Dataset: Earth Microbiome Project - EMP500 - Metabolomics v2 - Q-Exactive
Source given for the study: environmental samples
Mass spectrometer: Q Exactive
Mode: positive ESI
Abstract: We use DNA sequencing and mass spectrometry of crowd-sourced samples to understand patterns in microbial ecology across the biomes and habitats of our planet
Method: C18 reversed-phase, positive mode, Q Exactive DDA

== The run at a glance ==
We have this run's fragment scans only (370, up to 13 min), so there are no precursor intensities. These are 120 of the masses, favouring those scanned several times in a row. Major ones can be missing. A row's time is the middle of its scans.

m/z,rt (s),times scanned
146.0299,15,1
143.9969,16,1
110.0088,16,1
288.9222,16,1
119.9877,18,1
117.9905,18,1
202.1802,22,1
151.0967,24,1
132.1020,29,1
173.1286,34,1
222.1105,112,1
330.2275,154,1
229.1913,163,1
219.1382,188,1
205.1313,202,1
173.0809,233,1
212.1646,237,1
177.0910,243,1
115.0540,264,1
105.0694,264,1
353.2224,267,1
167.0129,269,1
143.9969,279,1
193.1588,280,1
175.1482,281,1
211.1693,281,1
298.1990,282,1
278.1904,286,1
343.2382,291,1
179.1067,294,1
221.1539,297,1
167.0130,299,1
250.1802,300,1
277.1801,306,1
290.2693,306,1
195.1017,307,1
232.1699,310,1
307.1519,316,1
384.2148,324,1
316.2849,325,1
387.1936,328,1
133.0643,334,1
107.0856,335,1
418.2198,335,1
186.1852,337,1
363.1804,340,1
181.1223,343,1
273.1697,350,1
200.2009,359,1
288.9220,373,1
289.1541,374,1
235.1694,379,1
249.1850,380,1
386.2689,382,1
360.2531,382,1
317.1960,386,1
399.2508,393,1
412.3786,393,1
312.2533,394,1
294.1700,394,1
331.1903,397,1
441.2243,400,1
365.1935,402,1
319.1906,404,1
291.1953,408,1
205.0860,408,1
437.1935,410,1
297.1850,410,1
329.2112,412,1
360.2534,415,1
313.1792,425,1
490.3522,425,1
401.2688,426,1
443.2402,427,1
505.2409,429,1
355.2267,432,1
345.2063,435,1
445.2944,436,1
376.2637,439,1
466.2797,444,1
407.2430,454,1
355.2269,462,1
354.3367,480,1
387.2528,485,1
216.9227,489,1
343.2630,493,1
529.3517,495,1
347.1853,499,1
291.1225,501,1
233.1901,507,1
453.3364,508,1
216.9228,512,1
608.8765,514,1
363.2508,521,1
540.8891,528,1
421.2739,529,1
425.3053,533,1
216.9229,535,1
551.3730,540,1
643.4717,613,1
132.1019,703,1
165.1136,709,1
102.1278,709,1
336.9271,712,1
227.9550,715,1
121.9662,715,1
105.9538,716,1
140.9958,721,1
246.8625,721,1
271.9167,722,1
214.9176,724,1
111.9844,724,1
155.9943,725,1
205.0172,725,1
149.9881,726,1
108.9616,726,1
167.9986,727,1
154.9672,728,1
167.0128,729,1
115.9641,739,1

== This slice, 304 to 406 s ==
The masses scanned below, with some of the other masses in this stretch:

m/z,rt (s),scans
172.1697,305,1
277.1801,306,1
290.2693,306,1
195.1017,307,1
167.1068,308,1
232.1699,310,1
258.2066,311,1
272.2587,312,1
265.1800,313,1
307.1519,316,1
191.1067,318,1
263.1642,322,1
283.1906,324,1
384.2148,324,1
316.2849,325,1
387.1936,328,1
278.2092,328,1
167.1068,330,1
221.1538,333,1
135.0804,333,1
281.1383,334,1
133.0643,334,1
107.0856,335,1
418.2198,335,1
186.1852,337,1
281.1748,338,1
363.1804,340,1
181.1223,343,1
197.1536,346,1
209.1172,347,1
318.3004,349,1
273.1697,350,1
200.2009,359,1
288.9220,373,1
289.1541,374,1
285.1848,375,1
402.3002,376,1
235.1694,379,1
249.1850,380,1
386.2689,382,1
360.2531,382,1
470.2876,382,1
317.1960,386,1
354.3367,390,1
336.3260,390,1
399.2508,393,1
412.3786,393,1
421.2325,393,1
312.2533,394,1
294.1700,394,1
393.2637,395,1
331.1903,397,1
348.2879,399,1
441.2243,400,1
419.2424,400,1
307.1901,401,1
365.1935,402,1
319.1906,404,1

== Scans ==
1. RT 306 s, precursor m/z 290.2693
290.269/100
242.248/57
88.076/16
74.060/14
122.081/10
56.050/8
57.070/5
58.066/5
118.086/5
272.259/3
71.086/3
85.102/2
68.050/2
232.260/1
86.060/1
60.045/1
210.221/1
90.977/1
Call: Ion formula C16H36NO3+; adduct and structure open. Class: Organonitrogen compounds.
Fragment ions: 290.269 C16H36NO3+ precursor; 272.259 C16H34NO2+ loss of H2O; 242.248 C15H32NO+ loss of CH4O2; 122.081 C4H12NO3+ loss of C12H24; 118.086 C5H12NO2+ loss of C11H24O; 88.076 C4H10NO+; 74.060 C3H8NO+; 71.086 C5H11+; 58.066 C3H8N+; 57.070 C4H9+; 56.050 C3H6N+

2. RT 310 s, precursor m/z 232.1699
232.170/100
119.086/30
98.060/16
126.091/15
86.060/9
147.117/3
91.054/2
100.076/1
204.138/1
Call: Ion formula C15H22NO+; adduct and structure open. Class: Benzene and substituted derivatives.
Fragment ions: 232.170 C15H22NO+ precursor; 147.117 C11H15+ loss of C4H7NO; 126.091 C7H12NO+ loss of C8H10; 119.086 C9H11+ loss of C6H11NO; 100.076 C5H10NO+ loss of C10H12; 98.060 C5H8NO+ loss of C10H14; 91.054 C7H7+ loss of C8H15NO; 86.060 C4H8NO+ loss of C11H14

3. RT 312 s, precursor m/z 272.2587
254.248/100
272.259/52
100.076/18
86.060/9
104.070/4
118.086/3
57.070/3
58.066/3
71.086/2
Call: Ion C16H34NO2+, likely [M+H]+ of C16H33NO2; structure open.
Possible structures for C16H33NO2 [M+H]+ (probability): CCCCCCCCCCCCN1CCOC(O)C1 (in silico) (0.11); something else (0.89)
Fragment ions: 272.259 C16H34NO2+ precursor; 254.248 C16H32NO+ loss of H2O; 100.076 C5H10NO+ loss of C11H24O; 86.060 C4H8NO+ loss of C12H26O

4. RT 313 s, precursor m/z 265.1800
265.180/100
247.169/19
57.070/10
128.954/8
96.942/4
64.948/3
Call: Ion formula C16H25O3+; adduct and structure open.
Fragment ions: 265.180 C16H25O3+ precursor; 247.169 C16H23O2+ loss of H2O; 57.070 C4H9+

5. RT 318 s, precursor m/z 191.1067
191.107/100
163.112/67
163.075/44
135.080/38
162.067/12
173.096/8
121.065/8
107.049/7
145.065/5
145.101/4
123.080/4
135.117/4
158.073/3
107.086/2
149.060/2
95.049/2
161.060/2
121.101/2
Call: Ion formula C12H15O2+; adduct and structure open.
Fragment ions: 191.107 C12H15O2+ precursor; 173.096 C12H13O+ loss of H2O; 163.112 C11H15O+ loss of CO; 163.075 C10H11O2+ loss of C2H4; 162.067 C10H10O2+•; 145.101 C11H13+ loss of CH2O2; 145.065 C10H9O+ loss of C2H6O; 135.117 C10H15+ loss of C2O2; 135.080 C9H11O+ loss of C3H4O; 123.080 C8H11O+ loss of C4H4O; 121.065 C8H9O+ loss of C4H6O; 107.049 C7H7O+ loss of C5H8O

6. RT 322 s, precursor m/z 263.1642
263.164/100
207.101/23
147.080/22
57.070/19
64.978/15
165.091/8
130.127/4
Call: Ion C16H23O3+, likely [M+H]+ of C16H22O3; structure open.
Fragment ions: 263.164 C16H23O3+ precursor; 207.101 C12H15O3+ loss of C4H8; 165.091 C10H13O2+ loss of C6H10O; 147.080 C10H11O+ loss of C6H12O2; 57.070 C4H9+

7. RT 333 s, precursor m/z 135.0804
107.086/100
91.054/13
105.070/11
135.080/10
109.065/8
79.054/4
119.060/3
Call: Ion formula C9H11O+; adduct and structure open. Class: Benzene and substituted derivatives.
Fragment ions: 135.080 C9H11O+ precursor; 109.065 C7H9O+ loss of C2H2; 107.086 C8H11+ loss of CO; 105.070 C8H9+ loss of CH2O; 91.054 C7H7+ loss of C2H4O; 79.054 C6H7+ loss of C3H4O

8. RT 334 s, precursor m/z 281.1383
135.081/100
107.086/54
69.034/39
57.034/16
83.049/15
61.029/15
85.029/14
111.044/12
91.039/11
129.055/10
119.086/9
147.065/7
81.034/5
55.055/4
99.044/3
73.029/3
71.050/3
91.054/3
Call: Ion formula C15H21O5+; adduct and structure open.
Possible structures for C15H22O6 [M+H-H2O]+ (probability): Cc1ccc(C2OC(CO)C(O)C(C(O)CO)O2)cc1C (0.27); Cc1ccc(C2OCC(O)C(C(O)C(O)CO)O2)cc1C (0.09); Cc1ccc(C2OCC(O)C(C(O)C(O)CO)O2)c(C)c1 (0.07); something else (0.57)
Fragment ions: 147.065 C6H11O4+ loss of C9H10O; 135.081 C9H11O+ loss of C6H10O4; 129.055 C6H9O3+ loss of C9H12O2; 119.086 C9H11+ loss of C6H10O5; 111.044 C6H7O2+ loss of C9H14O3; 107.086 C8H11+ loss of C7H10O5; 91.039 C3H7O3+ loss of C12H14O2; 85.029 C4H5O2+ loss of C11H16O3; 83.049 C5H7O+ loss of C10H14O4; 81.034 C5H5O+; 69.034 C4H5O+; 61.029 C2H5O2+; 57.034 C3H5O+; 55.055 C4H7+

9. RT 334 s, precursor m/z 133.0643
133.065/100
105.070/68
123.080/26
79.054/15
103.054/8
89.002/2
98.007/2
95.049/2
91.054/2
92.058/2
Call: Ion formula C9H9O+; adduct and structure open. Class: Benzene and substituted derivatives.
Fragment ions: 133.065 C9H9O+ precursor; 105.070 C8H9+ loss of CO; 103.054 C8H7+ loss of CH2O; 79.054 C6H7+ loss of C3H2O

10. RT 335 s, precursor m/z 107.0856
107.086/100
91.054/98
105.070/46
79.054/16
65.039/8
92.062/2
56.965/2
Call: Ion formula C8H11+; adduct and structure open.
Fragment ions: 107.086 C8H11+ precursor; 91.054 C7H7+ loss of CH4; 79.054 C6H7+ loss of C2H4; 65.039 C5H5+ loss of C3H6

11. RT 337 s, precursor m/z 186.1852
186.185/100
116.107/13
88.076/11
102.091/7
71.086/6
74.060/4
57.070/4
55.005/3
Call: Ion C11H24NO+, likely [M+H]+ of C11H23NO; structure open.
Possible structures for C11H23NO [M+H]+ (probability): N-pentylhexanamide, CCCCCNC(=O)CCCCC (0.04); N,N-dimethylnonanamide, CCCCCCCCC(=O)N(C)C (0.03); undecanamide, CCCCCCCCCCC(N)=O (0.03); something else (0.90)
Fragment ions: 186.185 C11H24NO+ precursor; 116.107 C6H14NO+ loss of C5H10; 102.091 C5H12NO+ loss of C6H12; 88.076 C4H10NO+ loss of C7H14; 74.060 C3H8NO+ loss of C8H16; 71.086 C5H11+ loss of C6H13NO; 57.070 C4H9+ loss of C7H15NO

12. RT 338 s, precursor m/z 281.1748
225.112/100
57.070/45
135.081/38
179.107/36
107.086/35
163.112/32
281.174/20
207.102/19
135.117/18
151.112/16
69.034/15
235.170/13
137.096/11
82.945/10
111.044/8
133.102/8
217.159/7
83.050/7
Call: Ion C16H25O4+, likely [M+H]+ of C16H24O4; structure open.
Fragment ions: 281.174 C16H25O4+ precursor; 235.170 C15H23O2+ loss of CH2O2; 225.112 C12H17O4+ loss of C4H8; 217.159 C15H21O+ loss of CH2O2 + H2O; 207.102 C12H15O3+ loss of C4H10O; 179.107 C11H15O2+ loss of C5H10O2; 163.112 C11H15O+ loss of C5H10O3; 151.112 C10H15O+ loss of C6H10O3; 137.096 C9H13O+ loss of C7H12O3; 135.117 C10H15+ loss of C6H10O4; 135.081 C9H11O+ loss of C7H14O3; 133.102 C10H13+ loss of C6H12O4; 111.044 C6H7O2+ loss of C10H18O2; 107.086 C8H11+ loss of C8H14O4; 83.050 C5H7O+ loss of C11H18O3; 69.034 C4H5O+; 57.070 C4H9+

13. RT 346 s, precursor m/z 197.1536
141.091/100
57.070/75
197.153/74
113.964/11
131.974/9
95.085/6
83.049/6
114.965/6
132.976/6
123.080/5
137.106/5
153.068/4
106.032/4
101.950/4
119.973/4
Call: Ion C12H21O2+, likely [M+H]+ of C12H20O2; structure open.
Possible structures for C12H20O2 [M+H]+ (probability): 2-tert-butyl-5,5-dimethylcyclohexane-1,3-dione, CC1(C)CC(=O)C(C(C)(C)C)C(=O)C1 (0.44); 5,5-dimethyl-3-(2-methylpropoxy)cyclohex-2-en-1-one, CC(C)COC1=CC(=O)CC(C)(C)C1 (0.06); something else (0.50)
Fragment ions: 197.153 C12H21O2+ precursor; 141.091 C8H13O2+ loss of C4H8; 123.080 C8H11O+ loss of C4H10O; 95.085 C7H11+ loss of C5H10O2; 83.049 C5H7O+ loss of C7H14O; 57.070 C4H9+ loss of C8H12O2

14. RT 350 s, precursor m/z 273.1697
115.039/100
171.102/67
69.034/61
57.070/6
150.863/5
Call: [M+H]+ of C14H24O5; best candidate, uncertain: dibutyl oxolane-2,5-dicarboxylate, CCCCOC(=O)C1CCC(C(=O)OCCCC)O1.
Possible structures for C14H24O5 [M+H]+ (probability): dibutyl oxolane-2,5-dicarboxylate, CCCCOC(=O)C1CCC(C(=O)OCCCC)O1 (0.55); bis(2-methylpropyl) oxolane-2,5-dicarboxylate, CC(C)COC(=O)C1CCC(C(=O)OCC(C)C)O1 (0.06); something else (0.39)
Fragment ions: 171.102 C9H15O3+ loss of C5H10O2; 115.039 C5H7O3+ loss of C9H18O2; 69.034 C4H5O+; 57.070 C4H9+

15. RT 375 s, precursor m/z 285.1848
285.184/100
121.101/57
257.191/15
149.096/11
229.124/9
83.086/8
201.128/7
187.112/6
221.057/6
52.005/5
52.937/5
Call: Ion formula C19H25O2+; adduct and structure open.
Fragment ions: 285.184 C19H25O2+ precursor; 201.128 C14H17O+ loss of C5H8O; 187.112 C13H15O+ loss of C6H10O; 149.096 C10H13O+ loss of C9H12O; 121.101 C9H13+ loss of C10H12O2; 83.086 C6H11+

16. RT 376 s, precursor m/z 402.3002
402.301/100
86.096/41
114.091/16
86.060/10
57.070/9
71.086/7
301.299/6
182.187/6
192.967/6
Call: Ion C25H40NO3+, likely [M+H]+ of C25H39NO3; structure open.
Possible structures for C25H39NO3 [M+H]+ (probability): CCCCCCC(C)(C)c1cc(O)c2c(c1)OC(C)(C)C1CCC(NC=O)CC21 (0.10); CCCCCCC(C)(C)c1ccc2c(c1)OC(C)(C)C1CCC(NC=O)CC21O (0.04); something else (0.86)
Fragment ions: 402.301 C25H40NO3+ precursor; 114.091 C6H12NO+; 86.096 C5H12N+; 86.060 C4H8NO+; 71.086 C5H11+; 57.070 C4H9+

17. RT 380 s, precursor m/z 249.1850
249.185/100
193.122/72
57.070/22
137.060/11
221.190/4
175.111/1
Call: Ion formula C16H25O2+; adduct and structure open.
Fragment ions: 249.185 C16H25O2+ precursor; 221.190 C15H25O+ loss of CO; 193.122 C12H17O2+ loss of C4H8; 137.060 C8H9O2+ loss of C8H16; 57.070 C4H9+ loss of C12H16O2

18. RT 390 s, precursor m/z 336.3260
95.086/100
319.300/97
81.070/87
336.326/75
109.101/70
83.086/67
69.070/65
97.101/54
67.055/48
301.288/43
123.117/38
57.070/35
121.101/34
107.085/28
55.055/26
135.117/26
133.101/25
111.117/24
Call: Ion C22H42NO+, likely [M+H]+ of C22H41NO; structure open.
Fragment ions: 336.326 C22H42NO+ precursor; 319.300 C22H39O+ loss of NH3; 301.288 C22H37+ loss of H2O + NH3; 135.117 C10H15+; 133.101 C10H13+; 123.117 C9H15+; 121.101 C9H13+; 111.117 C8H15+; 109.101 C8H13+; 107.085 C8H11+; 97.101 C7H13+; 95.086 C7H11+; 83.086 C6H11+; 81.070 C6H9+; 69.070 C5H9+; 67.055 C5H7+; 57.070 C4H9+; 55.055 C4H7+

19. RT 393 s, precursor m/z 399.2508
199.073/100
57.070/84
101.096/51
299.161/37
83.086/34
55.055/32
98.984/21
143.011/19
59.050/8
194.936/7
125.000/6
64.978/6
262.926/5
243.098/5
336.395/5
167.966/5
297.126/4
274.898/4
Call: C18H39O7P, seen as [M+H]+; assigned to Tri(butoxyethyl)phosphate, CCCCOCCOP(=O)(OCCOCCCC)OCCOCCCC. Class: Organic phosphoric acids and derivatives.
Possible structures for C18H39O7P [M+H]+ (probability): Tri(butoxyethyl)phosphate, CCCCOCCOP(=O)(OCCOCCCC)OCCOCCCC (0.97); something else (0.03)
Fragment ions: 299.161 C12H28O6P+ (piece *OP(=O)(OCCOCCCC)OCCOCCCC); 199.073 C6H16O5P+; 143.011 C2H8O5P+; 125.000 C2H6O4P+; 101.096 C6H13O+ (piece *CCOCCCC); 98.984 H4O4P+; 83.086 C6H11+; 59.050 C3H7O+; 57.070 C4H9+ (piece *CCCC); 55.055 C4H7+

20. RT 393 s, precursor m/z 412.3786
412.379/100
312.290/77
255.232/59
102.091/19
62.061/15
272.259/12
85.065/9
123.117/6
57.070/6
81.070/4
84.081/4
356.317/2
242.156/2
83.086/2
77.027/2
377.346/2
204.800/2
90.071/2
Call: Ion C25H50NO3+, likely [M+H]+ of C25H49NO3; structure open. Class: Fatty Acyls.
Possible structures for C25H49NO3 [M+H]+ (probability): CCCCCCCCCCCCCC(=O)OCCN1C(C)(C)CC(O)CC1(C)C (in silico) (0.18); something else (0.82)
Fragment ions: 412.379 C25H50NO3+ precursor; 312.290 C19H38NO2+ loss of C6H12O; 272.259 C16H34NO2+ loss of C9H16O; 255.232 C16H31O2+ loss of C9H19NO; 123.117 C9H15+; 102.091 C5H12NO+; 85.065 C5H9O+; 84.081 C5H10N+; 81.070 C6H9+; 62.061 C2H8NO+; 57.070 C4H9+

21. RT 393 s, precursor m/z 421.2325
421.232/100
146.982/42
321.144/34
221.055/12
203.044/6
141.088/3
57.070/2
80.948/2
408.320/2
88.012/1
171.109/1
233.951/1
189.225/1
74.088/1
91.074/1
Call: Elutes with scan 19, and together they fit one molecule, C18H39O7P, as [M+H]+ there and [M+Na]+ here. That would make the ion C18H39NaO7P+.
Possible structures for C18H39O7P [M+Na]+ (probability): Tri(butoxyethyl)phosphate, CCCCOCCOP(=O)(OCCOCCCC)OCCOCCCC (0.17); something else (0.83)
Fragment ions: 421.232 C18H39NaO7P+ precursor; 321.144 C12H27NaO6P+ loss of C6H12O; 221.055 C6H15NaO5P+; 203.044 C6H13NaO4P+; 146.982 C2H5NaO4P+; 141.088 C6H14NaO2+; 57.070 C4H9+

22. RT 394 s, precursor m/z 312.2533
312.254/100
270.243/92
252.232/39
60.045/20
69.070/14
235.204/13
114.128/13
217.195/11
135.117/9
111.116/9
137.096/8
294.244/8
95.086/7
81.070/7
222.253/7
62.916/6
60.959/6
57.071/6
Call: Ion formula C18H34NO3+; adduct and structure open.
Fragment ions: 312.254 C18H34NO3+ precursor; 294.244 C18H32NO2+ loss of H2O; 270.243 C16H32NO2+ loss of C2H2O; 252.232 C16H30NO+ loss of C2H4O2; 217.195 C16H25+; 137.096 C9H13O+ loss of C9H21NO2; 135.117 C10H15+ loss of C8H19NO3; 114.128 C7H16N+ loss of C11H18O3; 111.116 C8H15+; 95.086 C7H11+; 81.070 C6H9+; 69.070 C5H9+; 60.045 C2H6NO+; 57.071 C4H9+

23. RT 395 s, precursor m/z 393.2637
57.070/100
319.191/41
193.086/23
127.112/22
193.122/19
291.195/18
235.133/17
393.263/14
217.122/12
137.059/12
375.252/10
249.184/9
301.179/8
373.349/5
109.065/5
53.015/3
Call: Ion formula C23H37O5+; adduct and structure open.
Fragment ions: 393.263 C23H37O5+ precursor; 375.252 C23H35O4+ loss of H2O; 319.191 C19H27O4+ loss of C4H10O; 291.195 C18H27O3+ loss of C5H10O2; 235.133 C14H19O3+ loss of C9H18O2; 217.122 C14H17O2+ loss of C9H20O3; 193.122 C12H17O2+; 193.086 C11H13O3+; 137.059 C8H9O2+; 127.112 C8H15O+; 109.065 C7H9O+; 57.070 C4H9+

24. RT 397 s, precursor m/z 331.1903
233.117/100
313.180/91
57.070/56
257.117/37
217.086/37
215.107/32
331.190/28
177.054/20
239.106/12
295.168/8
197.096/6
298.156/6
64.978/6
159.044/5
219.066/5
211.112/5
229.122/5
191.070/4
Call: Ion formula C20H27O4+; adduct and structure open.
Fragment ions: 331.190 C20H27O4+ precursor; 313.180 C20H25O3+ loss of H2O; 295.168 C20H23O2+ loss of 2 H2O; 257.117 C16H17O3+ loss of C4H10O; 233.117 C14H17O3+ loss of C6H10O; 229.122 C15H17O2+ loss of C5H10O2; 219.066 C12H11O4+ loss of C8H16; 217.086 C13H13O3+ loss of C7H14O; 215.107 C14H15O2+ loss of C6H12O2; 211.112 C15H15O+ loss of C5H12O3; 197.096 C14H13O+ loss of C6H14O3; 191.070 C11H11O3+ loss of C9H16O; 177.054 C10H9O3+ loss of C10H18O; 159.044 C10H7O2+ loss of C10H20O2; 57.070 C4H9+

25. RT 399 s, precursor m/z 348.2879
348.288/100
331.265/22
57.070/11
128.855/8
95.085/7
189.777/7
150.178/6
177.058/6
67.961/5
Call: Tentative composition C22H38NO2+. This scan alone may not settle the call.

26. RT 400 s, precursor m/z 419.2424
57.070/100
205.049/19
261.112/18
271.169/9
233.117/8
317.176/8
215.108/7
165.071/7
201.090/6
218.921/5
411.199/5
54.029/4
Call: Ion C24H35O6+, likely [M+H]+ of C24H34O6; structure open.
Fragment ions: 271.169 C18H23O2+ loss of C6H12O4; 261.112 C15H17O4+ loss of C9H18O2; 233.117 C14H17O3+ loss of C10H18O3; 215.108 C14H15O2+; 205.049 C11H9O4+; 165.071 C13H9+; 57.070 C4H9+

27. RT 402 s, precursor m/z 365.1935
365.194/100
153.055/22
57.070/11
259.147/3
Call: Tentative composition C18H30NaO6+.
Possible structures for C18H30O6 [M+Na]+ (probability): 7,8,15,16,23,24-hexaoxatrispiro[5.2.59.2.517.26]tetracosane, C1CCC2(CC1)OOC1(CCCCC1)OOC1(CCCCC1)OO2 (0.26); dibutyl 1,4-dioxaspiro[4.5]decane-2,3-dicarboxylate, CCCCOC(=O)C1OC2(CCCCC2)OC1C(=O)OCCCC (0.05); something else (0.69)
Fragment ions: 365.194 C18H30NaO6+ precursor; 153.055 C8H9O3+; 57.070 C4H9+

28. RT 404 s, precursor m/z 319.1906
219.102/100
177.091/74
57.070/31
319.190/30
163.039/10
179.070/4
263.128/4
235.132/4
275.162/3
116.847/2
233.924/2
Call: Best formula C19H26O4 as [M+H]+; not identified further.
Fragment ions: 319.190 C19H27O4+ precursor; 219.102 C13H15O3+ loss of C6H12O; 177.091 C11H13O2+ loss of C8H14O2; 163.039 C9H7O3+ loss of C10H20O; 57.070 C4H9+

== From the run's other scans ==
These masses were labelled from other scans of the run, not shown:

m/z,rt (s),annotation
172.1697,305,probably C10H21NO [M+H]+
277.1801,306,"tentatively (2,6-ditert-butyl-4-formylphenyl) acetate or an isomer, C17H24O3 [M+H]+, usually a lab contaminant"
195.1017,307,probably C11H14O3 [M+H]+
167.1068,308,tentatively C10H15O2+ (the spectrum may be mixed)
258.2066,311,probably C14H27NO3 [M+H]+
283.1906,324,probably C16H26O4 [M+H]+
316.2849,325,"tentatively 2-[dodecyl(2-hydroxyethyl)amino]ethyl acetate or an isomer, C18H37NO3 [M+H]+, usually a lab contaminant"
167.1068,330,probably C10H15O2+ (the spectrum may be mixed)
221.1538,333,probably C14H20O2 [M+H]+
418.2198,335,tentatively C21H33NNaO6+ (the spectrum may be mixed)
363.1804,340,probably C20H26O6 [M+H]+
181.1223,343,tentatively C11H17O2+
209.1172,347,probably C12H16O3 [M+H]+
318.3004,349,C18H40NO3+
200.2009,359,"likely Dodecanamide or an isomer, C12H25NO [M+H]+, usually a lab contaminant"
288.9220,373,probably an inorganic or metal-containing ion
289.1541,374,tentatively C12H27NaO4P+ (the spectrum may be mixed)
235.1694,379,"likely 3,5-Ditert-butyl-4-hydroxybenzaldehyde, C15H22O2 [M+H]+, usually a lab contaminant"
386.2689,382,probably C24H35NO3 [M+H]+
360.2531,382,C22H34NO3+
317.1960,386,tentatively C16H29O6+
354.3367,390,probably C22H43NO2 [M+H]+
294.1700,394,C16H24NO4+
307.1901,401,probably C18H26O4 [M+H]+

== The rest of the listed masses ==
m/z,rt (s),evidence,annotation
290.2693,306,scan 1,C16H36NO3+
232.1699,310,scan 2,C15H22NO+
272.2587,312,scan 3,probably C16H33NO2 [M+H]+
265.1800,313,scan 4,C16H25O3+
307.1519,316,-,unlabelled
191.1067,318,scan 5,C12H15O2+
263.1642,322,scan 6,probably C16H22O3 [M+H]+
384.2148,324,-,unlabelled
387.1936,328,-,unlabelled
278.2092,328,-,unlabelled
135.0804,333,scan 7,C9H11O+
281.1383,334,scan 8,C15H21O5+
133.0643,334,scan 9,C9H9O+
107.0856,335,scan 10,C8H11+
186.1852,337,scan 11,probably C11H23NO [M+H]+
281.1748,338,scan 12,probably C16H24O4 [M+H]+
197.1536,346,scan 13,probably C12H20O2 [M+H]+
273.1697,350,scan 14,"tentatively dibutyl oxolane-2,5-dicarboxylate, C14H24O5 [M+H]+"
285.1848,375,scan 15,C19H25O2+
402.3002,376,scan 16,probably C25H39NO3 [M+H]+
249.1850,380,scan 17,C16H25O2+
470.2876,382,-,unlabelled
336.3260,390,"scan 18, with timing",probably [M+H-H2O]+ of the molecule that gives 354.3367 (C22H43NO2)
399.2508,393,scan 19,"Tri(butoxyethyl)phosphate, C18H39O7P [M+H]+, usually a lab contaminant"
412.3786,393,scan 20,probably C25H49NO3 [M+H]+
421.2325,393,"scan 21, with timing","probably [M+Na]+ of the molecule that gives 399.2508 (Tri(butoxyethyl)phosphate), usually a lab contaminant"
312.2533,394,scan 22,C18H34NO3+
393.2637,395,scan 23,C23H37O5+
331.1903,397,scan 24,C20H27O4+
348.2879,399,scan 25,tentatively C22H38NO2+
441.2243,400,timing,probably [M+Na]+ of the molecule that gives 419.2424 (C24H34O6)
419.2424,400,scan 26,probably C24H34O6 [M+H]+
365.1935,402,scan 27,tentatively C18H30NaO6+
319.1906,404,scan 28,probably C19H26O4 [M+H]+

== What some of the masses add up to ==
- At 390 s, 2 masses probably come from one molecule, C22H43NO2: 354.3367 [M+H]+ and 336.3260 [M+H-H2O]+.
- At 393 s, 2 masses probably come from one molecule, Tri(butoxyethyl)phosphate (C18H39O7P), usually a lab contaminant: 399.2508 [M+H]+ and 421.2325 [M+Na]+.
- At 400 s, 2 masses probably come from one molecule, C24H34O6: 419.2424 [M+H]+ and 441.2243 [M+Na]+.